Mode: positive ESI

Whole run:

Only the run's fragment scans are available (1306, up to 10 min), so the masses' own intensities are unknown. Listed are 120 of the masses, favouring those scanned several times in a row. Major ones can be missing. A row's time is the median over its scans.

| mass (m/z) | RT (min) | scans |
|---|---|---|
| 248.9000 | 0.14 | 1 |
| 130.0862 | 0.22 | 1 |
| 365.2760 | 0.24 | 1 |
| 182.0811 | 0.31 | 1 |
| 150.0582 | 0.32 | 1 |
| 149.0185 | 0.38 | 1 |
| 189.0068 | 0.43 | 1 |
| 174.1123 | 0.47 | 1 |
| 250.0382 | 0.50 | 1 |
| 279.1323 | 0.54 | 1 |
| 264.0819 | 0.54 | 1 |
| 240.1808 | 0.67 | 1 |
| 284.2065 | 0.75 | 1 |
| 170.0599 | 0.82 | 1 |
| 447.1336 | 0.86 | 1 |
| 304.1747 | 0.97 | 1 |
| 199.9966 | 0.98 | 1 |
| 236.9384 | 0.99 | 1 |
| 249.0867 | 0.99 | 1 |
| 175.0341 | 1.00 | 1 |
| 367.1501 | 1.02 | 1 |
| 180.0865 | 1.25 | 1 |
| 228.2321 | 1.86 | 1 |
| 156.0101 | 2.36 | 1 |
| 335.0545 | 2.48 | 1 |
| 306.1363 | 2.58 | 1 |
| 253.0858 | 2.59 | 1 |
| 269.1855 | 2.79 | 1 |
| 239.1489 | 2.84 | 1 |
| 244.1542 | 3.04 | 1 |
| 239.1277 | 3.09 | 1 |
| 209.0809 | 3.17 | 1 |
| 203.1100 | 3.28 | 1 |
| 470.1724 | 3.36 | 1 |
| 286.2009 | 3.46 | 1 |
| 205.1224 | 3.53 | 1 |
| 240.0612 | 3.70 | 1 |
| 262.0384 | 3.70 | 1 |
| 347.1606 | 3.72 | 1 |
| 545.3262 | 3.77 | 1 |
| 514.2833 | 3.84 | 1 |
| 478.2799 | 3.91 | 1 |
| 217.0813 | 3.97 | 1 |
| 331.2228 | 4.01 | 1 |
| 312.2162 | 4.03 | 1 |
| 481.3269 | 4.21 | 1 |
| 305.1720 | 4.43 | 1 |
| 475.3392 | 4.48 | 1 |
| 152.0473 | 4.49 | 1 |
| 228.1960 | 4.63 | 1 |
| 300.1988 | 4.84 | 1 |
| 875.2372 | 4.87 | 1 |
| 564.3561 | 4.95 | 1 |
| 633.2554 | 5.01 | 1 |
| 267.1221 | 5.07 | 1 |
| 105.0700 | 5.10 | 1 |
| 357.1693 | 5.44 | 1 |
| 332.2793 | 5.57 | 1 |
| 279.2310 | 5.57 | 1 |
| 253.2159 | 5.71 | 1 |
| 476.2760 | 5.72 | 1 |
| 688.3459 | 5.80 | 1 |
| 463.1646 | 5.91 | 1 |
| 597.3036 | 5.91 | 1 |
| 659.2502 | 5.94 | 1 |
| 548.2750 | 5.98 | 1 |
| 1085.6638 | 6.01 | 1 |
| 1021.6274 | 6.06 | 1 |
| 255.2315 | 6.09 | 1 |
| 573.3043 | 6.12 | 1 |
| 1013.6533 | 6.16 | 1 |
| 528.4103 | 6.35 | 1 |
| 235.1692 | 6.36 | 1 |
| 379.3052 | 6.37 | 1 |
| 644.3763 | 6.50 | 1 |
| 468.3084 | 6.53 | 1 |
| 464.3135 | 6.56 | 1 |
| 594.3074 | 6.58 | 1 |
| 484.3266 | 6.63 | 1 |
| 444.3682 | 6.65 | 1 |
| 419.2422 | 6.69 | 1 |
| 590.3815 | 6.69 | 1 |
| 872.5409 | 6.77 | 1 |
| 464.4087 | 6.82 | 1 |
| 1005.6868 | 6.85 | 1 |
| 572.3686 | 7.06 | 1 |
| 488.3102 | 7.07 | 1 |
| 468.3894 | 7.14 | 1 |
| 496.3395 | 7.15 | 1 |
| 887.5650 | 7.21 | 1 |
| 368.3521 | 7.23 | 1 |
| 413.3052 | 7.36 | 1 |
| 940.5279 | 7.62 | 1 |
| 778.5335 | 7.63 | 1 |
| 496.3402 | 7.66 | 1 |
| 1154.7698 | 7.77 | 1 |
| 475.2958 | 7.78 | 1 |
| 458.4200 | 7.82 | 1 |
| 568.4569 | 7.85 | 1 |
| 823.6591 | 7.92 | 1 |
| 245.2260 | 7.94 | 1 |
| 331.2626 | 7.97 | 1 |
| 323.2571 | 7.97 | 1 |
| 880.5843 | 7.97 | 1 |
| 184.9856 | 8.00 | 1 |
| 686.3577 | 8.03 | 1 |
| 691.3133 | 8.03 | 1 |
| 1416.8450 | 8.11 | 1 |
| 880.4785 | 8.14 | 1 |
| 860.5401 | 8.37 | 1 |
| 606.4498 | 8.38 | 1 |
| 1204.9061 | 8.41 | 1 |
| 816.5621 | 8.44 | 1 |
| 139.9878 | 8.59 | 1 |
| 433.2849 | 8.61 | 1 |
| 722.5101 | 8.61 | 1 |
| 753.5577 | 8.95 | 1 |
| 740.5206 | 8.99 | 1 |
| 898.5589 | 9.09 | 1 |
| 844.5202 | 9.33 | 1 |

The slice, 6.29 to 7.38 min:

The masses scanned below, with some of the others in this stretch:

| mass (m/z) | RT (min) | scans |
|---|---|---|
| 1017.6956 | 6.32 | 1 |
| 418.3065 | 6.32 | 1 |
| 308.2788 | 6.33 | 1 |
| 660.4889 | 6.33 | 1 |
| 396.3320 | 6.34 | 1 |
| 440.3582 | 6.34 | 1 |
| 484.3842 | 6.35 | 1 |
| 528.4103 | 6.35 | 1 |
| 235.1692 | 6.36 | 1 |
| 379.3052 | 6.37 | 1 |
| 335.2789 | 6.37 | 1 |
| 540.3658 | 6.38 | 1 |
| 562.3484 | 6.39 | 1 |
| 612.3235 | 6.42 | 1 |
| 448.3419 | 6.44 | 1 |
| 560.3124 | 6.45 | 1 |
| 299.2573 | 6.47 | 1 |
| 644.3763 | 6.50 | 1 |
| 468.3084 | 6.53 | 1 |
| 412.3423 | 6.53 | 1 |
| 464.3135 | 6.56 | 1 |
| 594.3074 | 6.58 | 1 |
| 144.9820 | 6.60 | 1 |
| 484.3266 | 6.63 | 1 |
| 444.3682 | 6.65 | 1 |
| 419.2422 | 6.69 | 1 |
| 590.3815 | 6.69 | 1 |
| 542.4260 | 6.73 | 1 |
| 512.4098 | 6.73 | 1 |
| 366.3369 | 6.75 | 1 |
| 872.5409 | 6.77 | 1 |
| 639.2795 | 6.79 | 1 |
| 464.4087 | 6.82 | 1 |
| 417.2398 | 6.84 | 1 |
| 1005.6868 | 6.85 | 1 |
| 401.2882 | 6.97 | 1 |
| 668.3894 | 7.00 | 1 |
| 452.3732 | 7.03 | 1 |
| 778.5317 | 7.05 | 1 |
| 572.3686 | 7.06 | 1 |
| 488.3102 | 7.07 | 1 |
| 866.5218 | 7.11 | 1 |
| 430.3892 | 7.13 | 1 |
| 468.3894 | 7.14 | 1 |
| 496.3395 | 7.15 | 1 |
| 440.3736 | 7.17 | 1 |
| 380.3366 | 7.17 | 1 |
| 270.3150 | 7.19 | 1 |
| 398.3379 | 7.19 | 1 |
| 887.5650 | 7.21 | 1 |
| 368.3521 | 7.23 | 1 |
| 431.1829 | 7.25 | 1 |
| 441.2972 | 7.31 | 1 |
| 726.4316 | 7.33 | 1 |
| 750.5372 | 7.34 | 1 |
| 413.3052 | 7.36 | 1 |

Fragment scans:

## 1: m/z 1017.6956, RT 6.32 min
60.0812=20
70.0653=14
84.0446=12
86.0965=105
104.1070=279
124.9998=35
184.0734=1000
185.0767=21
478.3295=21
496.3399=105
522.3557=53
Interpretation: By mass alone: 104.1070 C5H14NO+, 86.0965 C5H12N+. Often a marker: 104.1070 (choline); isomers are possible.

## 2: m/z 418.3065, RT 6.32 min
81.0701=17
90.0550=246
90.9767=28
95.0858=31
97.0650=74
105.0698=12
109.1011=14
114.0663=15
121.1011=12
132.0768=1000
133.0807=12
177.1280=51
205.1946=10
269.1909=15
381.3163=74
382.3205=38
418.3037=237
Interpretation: Formula candidates: C24H40N3O3+, score 0.78. If right, neutral C24H39N3O3, [M+H]+. Under C24H40N3O3+: assigned product ions: 177.1280 C12H17O+, 132.0768 C4H10N3O2+, 97.0650 C6H9O+, 90.0550 C3H8NO2+.

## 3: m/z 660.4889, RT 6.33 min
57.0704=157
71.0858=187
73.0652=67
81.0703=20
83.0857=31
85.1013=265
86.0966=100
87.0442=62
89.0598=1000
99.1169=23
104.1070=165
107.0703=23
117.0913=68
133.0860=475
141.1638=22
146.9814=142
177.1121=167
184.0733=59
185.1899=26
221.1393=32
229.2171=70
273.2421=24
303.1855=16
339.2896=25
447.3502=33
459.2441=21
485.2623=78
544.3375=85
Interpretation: Tentatively CCCCCCCCCCOCCOCCOCCOCCOCCOCCOCCOCCOCCOCCOCCO or a related isomer (C32H66O12, [M+NH4]+). Class: Organooxygen compounds.
Assigned peaks:
  229.2171 C14H29O2+
  177.1121 C8H17O4+
  133.0860 C6H13O3+
  117.0913 C6H13O2+
  89.0598 C4H9O2+
  87.0442 C4H7O2+
  85.1013 C6H13+
  73.0652 C4H9O+
  71.0858 C5H11+
  57.0704 C4H9+

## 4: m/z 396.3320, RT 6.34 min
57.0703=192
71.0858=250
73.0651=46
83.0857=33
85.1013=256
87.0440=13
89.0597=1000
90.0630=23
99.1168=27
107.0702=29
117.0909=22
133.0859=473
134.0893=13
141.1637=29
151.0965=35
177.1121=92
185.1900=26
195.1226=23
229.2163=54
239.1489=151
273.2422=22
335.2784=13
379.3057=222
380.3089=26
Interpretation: Tentatively 2-[2-[2-[2-(2-decoxyethoxy)ethoxy]ethoxy]ethoxy]ethanol, CCCCCCCCCCOCCOCCOCCOCCOCCO or a related isomer (C20H42O6, [M+NH4]+).
Assigned peaks:
  379.3057 C20H43O6+ (NH3 lost)
  239.1489 C10H23O6+
  177.1121 C8H17O4+
  133.0859 C6H13O3+
  89.0597 C4H9O2+
  85.1013 C6H13+
  73.0651 C4H9O+
  71.0858 C5H11+
  57.0703 C4H9+

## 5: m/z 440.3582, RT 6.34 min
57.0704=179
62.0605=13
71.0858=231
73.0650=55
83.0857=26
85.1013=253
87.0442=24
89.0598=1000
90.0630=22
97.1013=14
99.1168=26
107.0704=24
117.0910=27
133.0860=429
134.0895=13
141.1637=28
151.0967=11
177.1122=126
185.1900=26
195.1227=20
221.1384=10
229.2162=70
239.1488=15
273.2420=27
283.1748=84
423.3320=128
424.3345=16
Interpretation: Tentatively CCCCCCCCCCOCCOCCOCCOCCOCCOCCO or a related isomer (C22H46O7, [M+NH4]+).
Assigned peaks:
  423.3320 C22H47O7+ (NH3 lost)
  283.1748 C12H27O7+
  229.2162 C14H29O2+
  177.1122 C8H17O4+
  133.0860 C6H13O3+
  89.0598 C4H9O2+
  85.1013 C6H13+
  73.0650 C4H9O+
  71.0858 C5H11+
  57.0704 C4H9+

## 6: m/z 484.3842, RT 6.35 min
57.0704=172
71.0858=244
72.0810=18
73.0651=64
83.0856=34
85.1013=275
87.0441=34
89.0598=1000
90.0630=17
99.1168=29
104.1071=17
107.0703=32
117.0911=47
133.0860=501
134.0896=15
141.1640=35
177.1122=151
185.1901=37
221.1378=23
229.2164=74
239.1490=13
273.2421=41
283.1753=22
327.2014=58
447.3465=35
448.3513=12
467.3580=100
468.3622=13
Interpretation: Tentatively CCCCCCCCCCOCCOCCOCCOCCOCCOCCOCCO or a related isomer (C24H50O8, [M+NH4]+).
Assigned peaks:
  467.3580 C24H51O8+ (NH3 lost)
  327.2014 C14H31O8+
  229.2164 C14H29O2+
  177.1122 C8H17O4+
  133.0860 C6H13O3+
  117.0911 C6H13O2+
  89.0598 C4H9O2+
  85.1013 C6H13+
  73.0651 C4H9O+
  71.0858 C5H11+
  57.0704 C4H9+

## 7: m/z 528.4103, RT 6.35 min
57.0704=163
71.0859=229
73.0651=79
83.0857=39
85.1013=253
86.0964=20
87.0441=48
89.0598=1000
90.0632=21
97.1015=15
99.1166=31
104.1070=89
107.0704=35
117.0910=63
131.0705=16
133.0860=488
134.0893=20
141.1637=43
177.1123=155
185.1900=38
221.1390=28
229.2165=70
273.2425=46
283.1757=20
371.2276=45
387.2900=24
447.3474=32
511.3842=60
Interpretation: Likely CCCCCCCCCCOCCOCCOCCOCCOCCOCCOCCOCCO or a close isomer (C26H54O9, [M+NH4]+).
Assigned peaks:
  511.3842 C26H55O9+ (NH3 lost)
  371.2276 C16H35O9+
  273.2425 C16H33O3+
  229.2165 C14H29O2+
  177.1123 C8H17O4+
  141.1637 C10H21+
  133.0860 C6H13O3+
  117.0910 C6H13O2+
  89.0598 C4H9O2+
  87.0441 C4H7O2+
  85.1013 C6H13+
  73.0651 C4H9O+
  71.0859 C5H11+
  57.0704 C4H9+

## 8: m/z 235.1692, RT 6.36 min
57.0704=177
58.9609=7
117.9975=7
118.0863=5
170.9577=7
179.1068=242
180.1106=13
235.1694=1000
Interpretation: Tentatively 3,5-Ditert-butyl-4-hydroxybenzaldehyde, CC(C)(C)c1cc(C=O)cc(C(C)(C)C)c1O (C15H22O2, [M+H]+).
Assigned peaks:
  235.1694 C15H23O2+ precursor
  179.1068 C11H15O2+ (C4H8 lost)
  57.0704 C4H9+
Possible structures for C15H22O2 [M+H]+ (probability):
  3,5-Ditert-butyl-4-hydroxybenzaldehyde, CC(C)(C)c1cc(C=O)cc(C(C)(C)C)c1O, p=69%
  3,5-Di-tert-butylsalicylaldehyde, CC(C)(C)c1cc(C=O)c(O)c(C(C)(C)C)c1, p=19%
  3,5-Di-tert-butylbenzoic acid, CC(C)(C)c1cc(C(=O)O)cc(C(C)(C)C)c1, p=3%
  none of these, p=9%

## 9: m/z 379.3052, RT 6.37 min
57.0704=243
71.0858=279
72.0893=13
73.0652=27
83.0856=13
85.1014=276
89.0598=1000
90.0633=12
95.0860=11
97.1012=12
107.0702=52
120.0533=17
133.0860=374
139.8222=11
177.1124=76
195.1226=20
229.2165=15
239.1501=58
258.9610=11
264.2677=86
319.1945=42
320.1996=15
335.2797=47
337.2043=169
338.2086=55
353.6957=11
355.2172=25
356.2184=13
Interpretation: Elutes with scan 4, and the two masses fit one molecule, C20H42O6, as [M+NH4]+ there and [M+H]+ here. Tentatively 2-[2-[2-[2-(2-decoxyethoxy)ethoxy]ethoxy]ethoxy]ethanol, CCCCCCCCCCOCCOCCOCCOCCOCCO or a related isomer (C20H42O6, [M+H]+).
Assigned peaks:
  335.2797 C18H39O5+ (C2H4O lost)
  177.1124 C8H17O4+
  133.0860 C6H13O3+
  107.0702 C4H11O3+
  89.0598 C4H9O2+
  85.1014 C6H13+
  71.0858 C5H11+
  57.0704 C4H9+

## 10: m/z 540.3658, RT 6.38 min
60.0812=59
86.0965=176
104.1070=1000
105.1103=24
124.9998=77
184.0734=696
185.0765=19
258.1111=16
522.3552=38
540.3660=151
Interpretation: Ion C26H55NO8P+, likely [M+H]+ of C26H54NO8P; structure open.
Assigned peaks:
  540.3660 C26H55NO8P+ precursor
  184.0734 C5H15NO4P+
  124.9998 C2H6O4P+
  104.1070 C5H14NO+
  86.0965 C5H12N+
  60.0812 C3H10N+

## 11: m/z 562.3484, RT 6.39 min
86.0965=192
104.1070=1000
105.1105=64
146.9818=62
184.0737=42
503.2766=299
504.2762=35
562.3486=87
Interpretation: Elutes with scan 10, and together they fit one molecule, C26H54NO8P, as [M+H]+ there and [M+Na]+ here. Tentatively the lipid LPC 18:0;O (C26H54NO8P, [M+Na]+).
Assigned peaks:
  562.3486 C26H54NNaO8P+ precursor
  503.2766 C23H45NaO8P+ (C3H9N lost)
  146.9818 C2H5NaO4P+
  104.1070 C5H14NO+
  86.0965 C5H12N+

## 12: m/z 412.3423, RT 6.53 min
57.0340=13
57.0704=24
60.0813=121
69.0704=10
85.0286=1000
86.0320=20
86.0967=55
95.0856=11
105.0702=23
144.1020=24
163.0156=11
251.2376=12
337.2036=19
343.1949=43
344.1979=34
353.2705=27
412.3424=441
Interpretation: Fragments are those of a acylcarnitine. Mass fits CAR 17:1, C24H45NO4, as [M+H]+.
Assigned peaks:
  412.3424 C24H46NO4+ precursor
  86.0967 C5H12N+
  85.0286 C4H5O2+
  60.0813 C3H10N+

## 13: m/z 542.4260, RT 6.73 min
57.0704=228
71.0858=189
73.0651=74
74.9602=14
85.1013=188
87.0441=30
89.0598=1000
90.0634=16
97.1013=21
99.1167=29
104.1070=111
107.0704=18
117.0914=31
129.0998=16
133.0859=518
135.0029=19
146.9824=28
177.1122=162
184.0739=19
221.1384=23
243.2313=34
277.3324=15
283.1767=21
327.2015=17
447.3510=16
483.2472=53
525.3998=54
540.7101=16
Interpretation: The ion is C27H60NO9+. Class: Organooxygen compounds.
Assigned peaks:
  525.3998 C27H57O9+ (NH3 lost)
  177.1122 C8H17O4+
  133.0859 C6H13O3+
  89.0598 C4H9O2+
  85.1013 C6H13+
  73.0651 C4H9O+
  71.0858 C5H11+
  57.0704 C4H9+

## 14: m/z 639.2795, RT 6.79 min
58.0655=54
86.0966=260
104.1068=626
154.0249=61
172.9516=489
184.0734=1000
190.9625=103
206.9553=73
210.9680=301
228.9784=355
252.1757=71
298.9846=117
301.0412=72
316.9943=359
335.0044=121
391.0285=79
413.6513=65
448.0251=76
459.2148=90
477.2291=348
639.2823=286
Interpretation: Losses from the precursor: C6H10O5 to 477.2291. By mass alone: 104.1068 C5H14NO+, 86.0966 C5H12N+, 58.0655 C3H8N+. Often a marker: 104.1068 (choline); isomers are possible.

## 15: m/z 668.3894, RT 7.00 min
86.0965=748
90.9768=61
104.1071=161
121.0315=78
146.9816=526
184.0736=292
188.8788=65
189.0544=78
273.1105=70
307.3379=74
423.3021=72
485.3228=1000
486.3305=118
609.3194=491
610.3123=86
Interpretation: Tentative composition C33H60NNaO9P+.
Assigned peaks:
  610.3123 C29H50NNaO9P+ (C4H10 lost)
  486.3305 C24H50NNaO5P+
  189.0544 C11H9O3+
  146.9816 C2H5NaO4P+
  104.1071 C5H14NO+
  86.0965 C5H12N+

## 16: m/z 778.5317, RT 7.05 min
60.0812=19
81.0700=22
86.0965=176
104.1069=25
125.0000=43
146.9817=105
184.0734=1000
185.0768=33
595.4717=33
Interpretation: Tentative composition C42H78NNaO8P+. A better scan would help confirm this.
Assigned peaks:
  146.9817 C2H5NaO4P+
  86.0965 C5H12N+

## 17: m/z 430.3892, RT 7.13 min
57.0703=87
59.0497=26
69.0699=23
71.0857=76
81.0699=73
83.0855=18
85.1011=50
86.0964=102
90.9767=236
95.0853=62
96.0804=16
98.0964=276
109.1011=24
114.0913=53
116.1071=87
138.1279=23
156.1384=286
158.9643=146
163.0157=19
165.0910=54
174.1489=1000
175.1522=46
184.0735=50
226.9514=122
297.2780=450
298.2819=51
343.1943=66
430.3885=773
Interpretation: Ion C25H52NO4+, likely [M+H]+ of C25H51NO4; structure open. Class: Fatty Acyls.
Assigned peaks:
  430.3885 C25H52NO4+ precursor
  297.2780 C19H37O2+
  174.1489 C9H20NO2+
  165.0910 C10H13O2+
  156.1384 C9H18NO+
  116.1071 C6H14NO+
  114.0913 C6H12NO+
  98.0964 C6H12N+
  95.0853 C7H11+
  86.0964 C5H12N+
  85.1011 C6H13+
  81.0699 C6H9+
  71.0857 C5H11+
  57.0703 C4H9+
Possible structures for C25H51NO4 [M+H]+ (probability):
  CCCCCCCCCCCCCCCC(=O)OC(C)CN(CC(C)O)CC(C)O (in silico), p=19%
  none of these, p=81%

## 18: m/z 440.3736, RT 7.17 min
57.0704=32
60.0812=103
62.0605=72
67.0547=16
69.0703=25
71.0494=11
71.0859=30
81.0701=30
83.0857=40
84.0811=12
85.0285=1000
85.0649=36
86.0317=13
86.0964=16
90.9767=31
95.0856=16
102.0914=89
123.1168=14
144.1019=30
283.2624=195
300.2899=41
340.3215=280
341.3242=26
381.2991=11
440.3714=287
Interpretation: [M+H]+ of CAR 19:1, C26H49NO4 (rule-based lipid annotation). The chain is known only by its carbons and double bonds.
Assigned peaks:
  440.3714 C26H50NO4+ precursor
  340.3215 C21H42NO2+
  300.2899 C18H38NO2+
  283.2624 C18H35O2+
  102.0914 C5H12NO+
  85.0285 C4H5O2+
  83.0857 C6H11+
  62.0605 C2H8NO+
  60.0812 C3H10N+

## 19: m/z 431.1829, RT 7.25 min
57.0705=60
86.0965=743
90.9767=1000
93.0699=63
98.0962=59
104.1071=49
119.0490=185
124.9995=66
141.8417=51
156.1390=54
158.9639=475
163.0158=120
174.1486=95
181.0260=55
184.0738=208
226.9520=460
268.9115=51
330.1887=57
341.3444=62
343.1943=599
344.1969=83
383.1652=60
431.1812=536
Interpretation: By mass alone: 156.1390 C9H18NO+, 98.0962 C6H12N+, 93.0699 C7H9+, 86.0965 C5H12N+, 57.0705 C4H9+.

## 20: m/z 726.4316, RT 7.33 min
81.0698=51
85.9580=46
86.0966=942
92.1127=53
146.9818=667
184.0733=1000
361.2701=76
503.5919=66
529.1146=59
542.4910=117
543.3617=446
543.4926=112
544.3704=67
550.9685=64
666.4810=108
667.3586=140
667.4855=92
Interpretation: Tentative composition C36H66NNaO10P+.
Assigned peaks:
  667.3586 C33H57NaO10P+ (C3H9N lost)
  543.3617 C33H52O4P+
  542.4910 C34H65NNaO2+
  361.2701 C21H38NaO3+
  146.9818 C2H5NaO4P+
  86.0966 C5H12N+
  81.0698 C6H9+

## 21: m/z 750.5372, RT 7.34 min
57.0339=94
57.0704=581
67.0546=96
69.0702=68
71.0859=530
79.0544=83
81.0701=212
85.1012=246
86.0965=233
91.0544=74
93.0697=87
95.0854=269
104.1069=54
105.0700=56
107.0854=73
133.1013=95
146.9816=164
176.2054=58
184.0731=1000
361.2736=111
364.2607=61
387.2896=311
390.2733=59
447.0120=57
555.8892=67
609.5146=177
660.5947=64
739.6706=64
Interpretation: By mass alone: 133.1013 C10H13+, 107.0854 C8H11+, 105.0700 C8H9+, 104.1069 C5H14NO+, 95.0854 C7H11+, 93.0697 C7H9+, 91.0544 C7H7+, 86.0965 C5H12N+, 85.1012 C6H13+, 81.0701 C6H9+, 79.0544 C6H7+, 71.0859 C5H11+, 69.0702 C5H9+, 67.0546 C5H7+, 57.0704 C4H9+, 57.0339 C3H5O+.

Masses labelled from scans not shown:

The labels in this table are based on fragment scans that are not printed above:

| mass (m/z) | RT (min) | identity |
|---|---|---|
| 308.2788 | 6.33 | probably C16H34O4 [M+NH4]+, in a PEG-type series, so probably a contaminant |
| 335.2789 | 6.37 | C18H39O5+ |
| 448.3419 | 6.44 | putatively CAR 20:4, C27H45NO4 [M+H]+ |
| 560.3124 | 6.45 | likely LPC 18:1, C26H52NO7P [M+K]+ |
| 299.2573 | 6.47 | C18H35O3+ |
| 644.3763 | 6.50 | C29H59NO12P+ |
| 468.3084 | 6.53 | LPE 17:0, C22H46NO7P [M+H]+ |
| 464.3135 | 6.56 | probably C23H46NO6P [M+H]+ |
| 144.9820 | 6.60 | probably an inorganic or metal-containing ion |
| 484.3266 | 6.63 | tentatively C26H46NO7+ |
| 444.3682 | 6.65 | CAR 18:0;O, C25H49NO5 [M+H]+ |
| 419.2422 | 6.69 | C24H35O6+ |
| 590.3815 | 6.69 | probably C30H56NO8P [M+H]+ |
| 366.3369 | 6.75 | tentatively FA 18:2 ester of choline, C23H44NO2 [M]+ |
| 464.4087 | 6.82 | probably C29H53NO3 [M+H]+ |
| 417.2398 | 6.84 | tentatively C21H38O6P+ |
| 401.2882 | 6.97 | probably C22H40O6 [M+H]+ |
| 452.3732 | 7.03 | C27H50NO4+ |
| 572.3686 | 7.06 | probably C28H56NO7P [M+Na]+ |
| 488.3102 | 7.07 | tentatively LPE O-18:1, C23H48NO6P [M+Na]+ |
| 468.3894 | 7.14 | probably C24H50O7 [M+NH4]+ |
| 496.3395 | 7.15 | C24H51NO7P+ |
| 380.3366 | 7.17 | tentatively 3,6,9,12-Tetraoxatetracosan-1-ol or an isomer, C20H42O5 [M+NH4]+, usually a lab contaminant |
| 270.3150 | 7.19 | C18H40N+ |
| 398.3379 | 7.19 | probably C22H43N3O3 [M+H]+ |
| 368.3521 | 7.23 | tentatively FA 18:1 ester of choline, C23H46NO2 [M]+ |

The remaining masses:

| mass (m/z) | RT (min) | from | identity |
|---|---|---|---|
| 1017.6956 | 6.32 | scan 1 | unlabelled |
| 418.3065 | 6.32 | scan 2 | unlabelled |
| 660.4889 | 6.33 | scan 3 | tentatively CCCCCCCCCCOCCOCCOCCOCCOCCOCCOCCOCCOCCOCCOCCO or an isomer, C32H66O12 [M+NH4]+, usually a lab contaminant |
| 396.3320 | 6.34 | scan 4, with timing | probably [M+NH4]+ of the molecule that gives 379.3052 (C20H42O6), usually a lab contaminant |
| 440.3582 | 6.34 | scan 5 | tentatively CCCCCCCCCCOCCOCCOCCOCCOCCOCCO or an isomer, C22H46O7 [M+NH4]+, usually a lab contaminant |
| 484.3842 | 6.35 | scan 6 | tentatively CCCCCCCCCCOCCOCCOCCOCCOCCOCCOCCO or an isomer, C24H50O8 [M+NH4]+, usually a lab contaminant |
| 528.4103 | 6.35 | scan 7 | likely CCCCCCCCCCOCCOCCOCCOCCOCCOCCOCCOCCO or an isomer, C26H54O9 [M+NH4]+, usually a lab contaminant |
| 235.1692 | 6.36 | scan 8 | tentatively 3,5-Ditert-butyl-4-hydroxybenzaldehyde, C15H22O2 [M+H]+, usually a lab contaminant |
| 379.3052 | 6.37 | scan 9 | tentatively 2-[2-[2-[2-(2-decoxyethoxy)ethoxy]ethoxy]ethoxy]ethanol or an isomer, C20H42O6 [M+H]+, usually a lab contaminant |
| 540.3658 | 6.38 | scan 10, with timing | probably [M+H]+ of the molecule that gives 562.3484 (tentatively LPC 18:0;O) |
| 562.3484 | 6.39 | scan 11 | tentatively LPC 18:0;O, C26H54NO8P [M+Na]+ |
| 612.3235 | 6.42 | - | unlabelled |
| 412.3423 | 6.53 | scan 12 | CAR 17:1, C24H45NO4 [M+H]+ |
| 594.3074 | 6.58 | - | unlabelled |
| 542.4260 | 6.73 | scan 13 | C27H60NO9+ |
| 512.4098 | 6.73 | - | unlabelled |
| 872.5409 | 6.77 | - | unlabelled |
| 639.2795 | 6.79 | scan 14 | unlabelled |
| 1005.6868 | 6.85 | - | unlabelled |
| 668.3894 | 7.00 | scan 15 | tentatively C33H60NNaO9P+ |
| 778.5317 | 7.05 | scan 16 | tentatively C42H78NNaO8P+ |
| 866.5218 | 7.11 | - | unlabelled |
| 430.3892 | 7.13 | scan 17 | probably C25H51NO4 [M+H]+ |
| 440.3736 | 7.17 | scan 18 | CAR 19:1, C26H49NO4 [M+H]+ |
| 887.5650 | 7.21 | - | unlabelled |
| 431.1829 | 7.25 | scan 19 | unlabelled |
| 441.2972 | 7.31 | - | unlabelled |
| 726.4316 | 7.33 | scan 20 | tentatively C36H66NNaO10P+ |
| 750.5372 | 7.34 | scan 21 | unlabelled |
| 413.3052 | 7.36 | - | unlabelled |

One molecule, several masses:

- At 6.37 min, 2 masses probably come from one molecule, tentatively 2-[2-[2-[2-(2-decoxyethoxy)ethoxy]ethoxy]ethoxy]ethanol or an isomer (C20H42O6), usually a lab contaminant: 379.3052 [M+H]+ and 396.3320 [M+NH4]+.
- At 6.39 min, 2 masses probably come from one molecule, tentatively LPC 18:0;O (C26H54NO8P): 562.3484 [M+Na]+ and 540.3658 [M+H]+.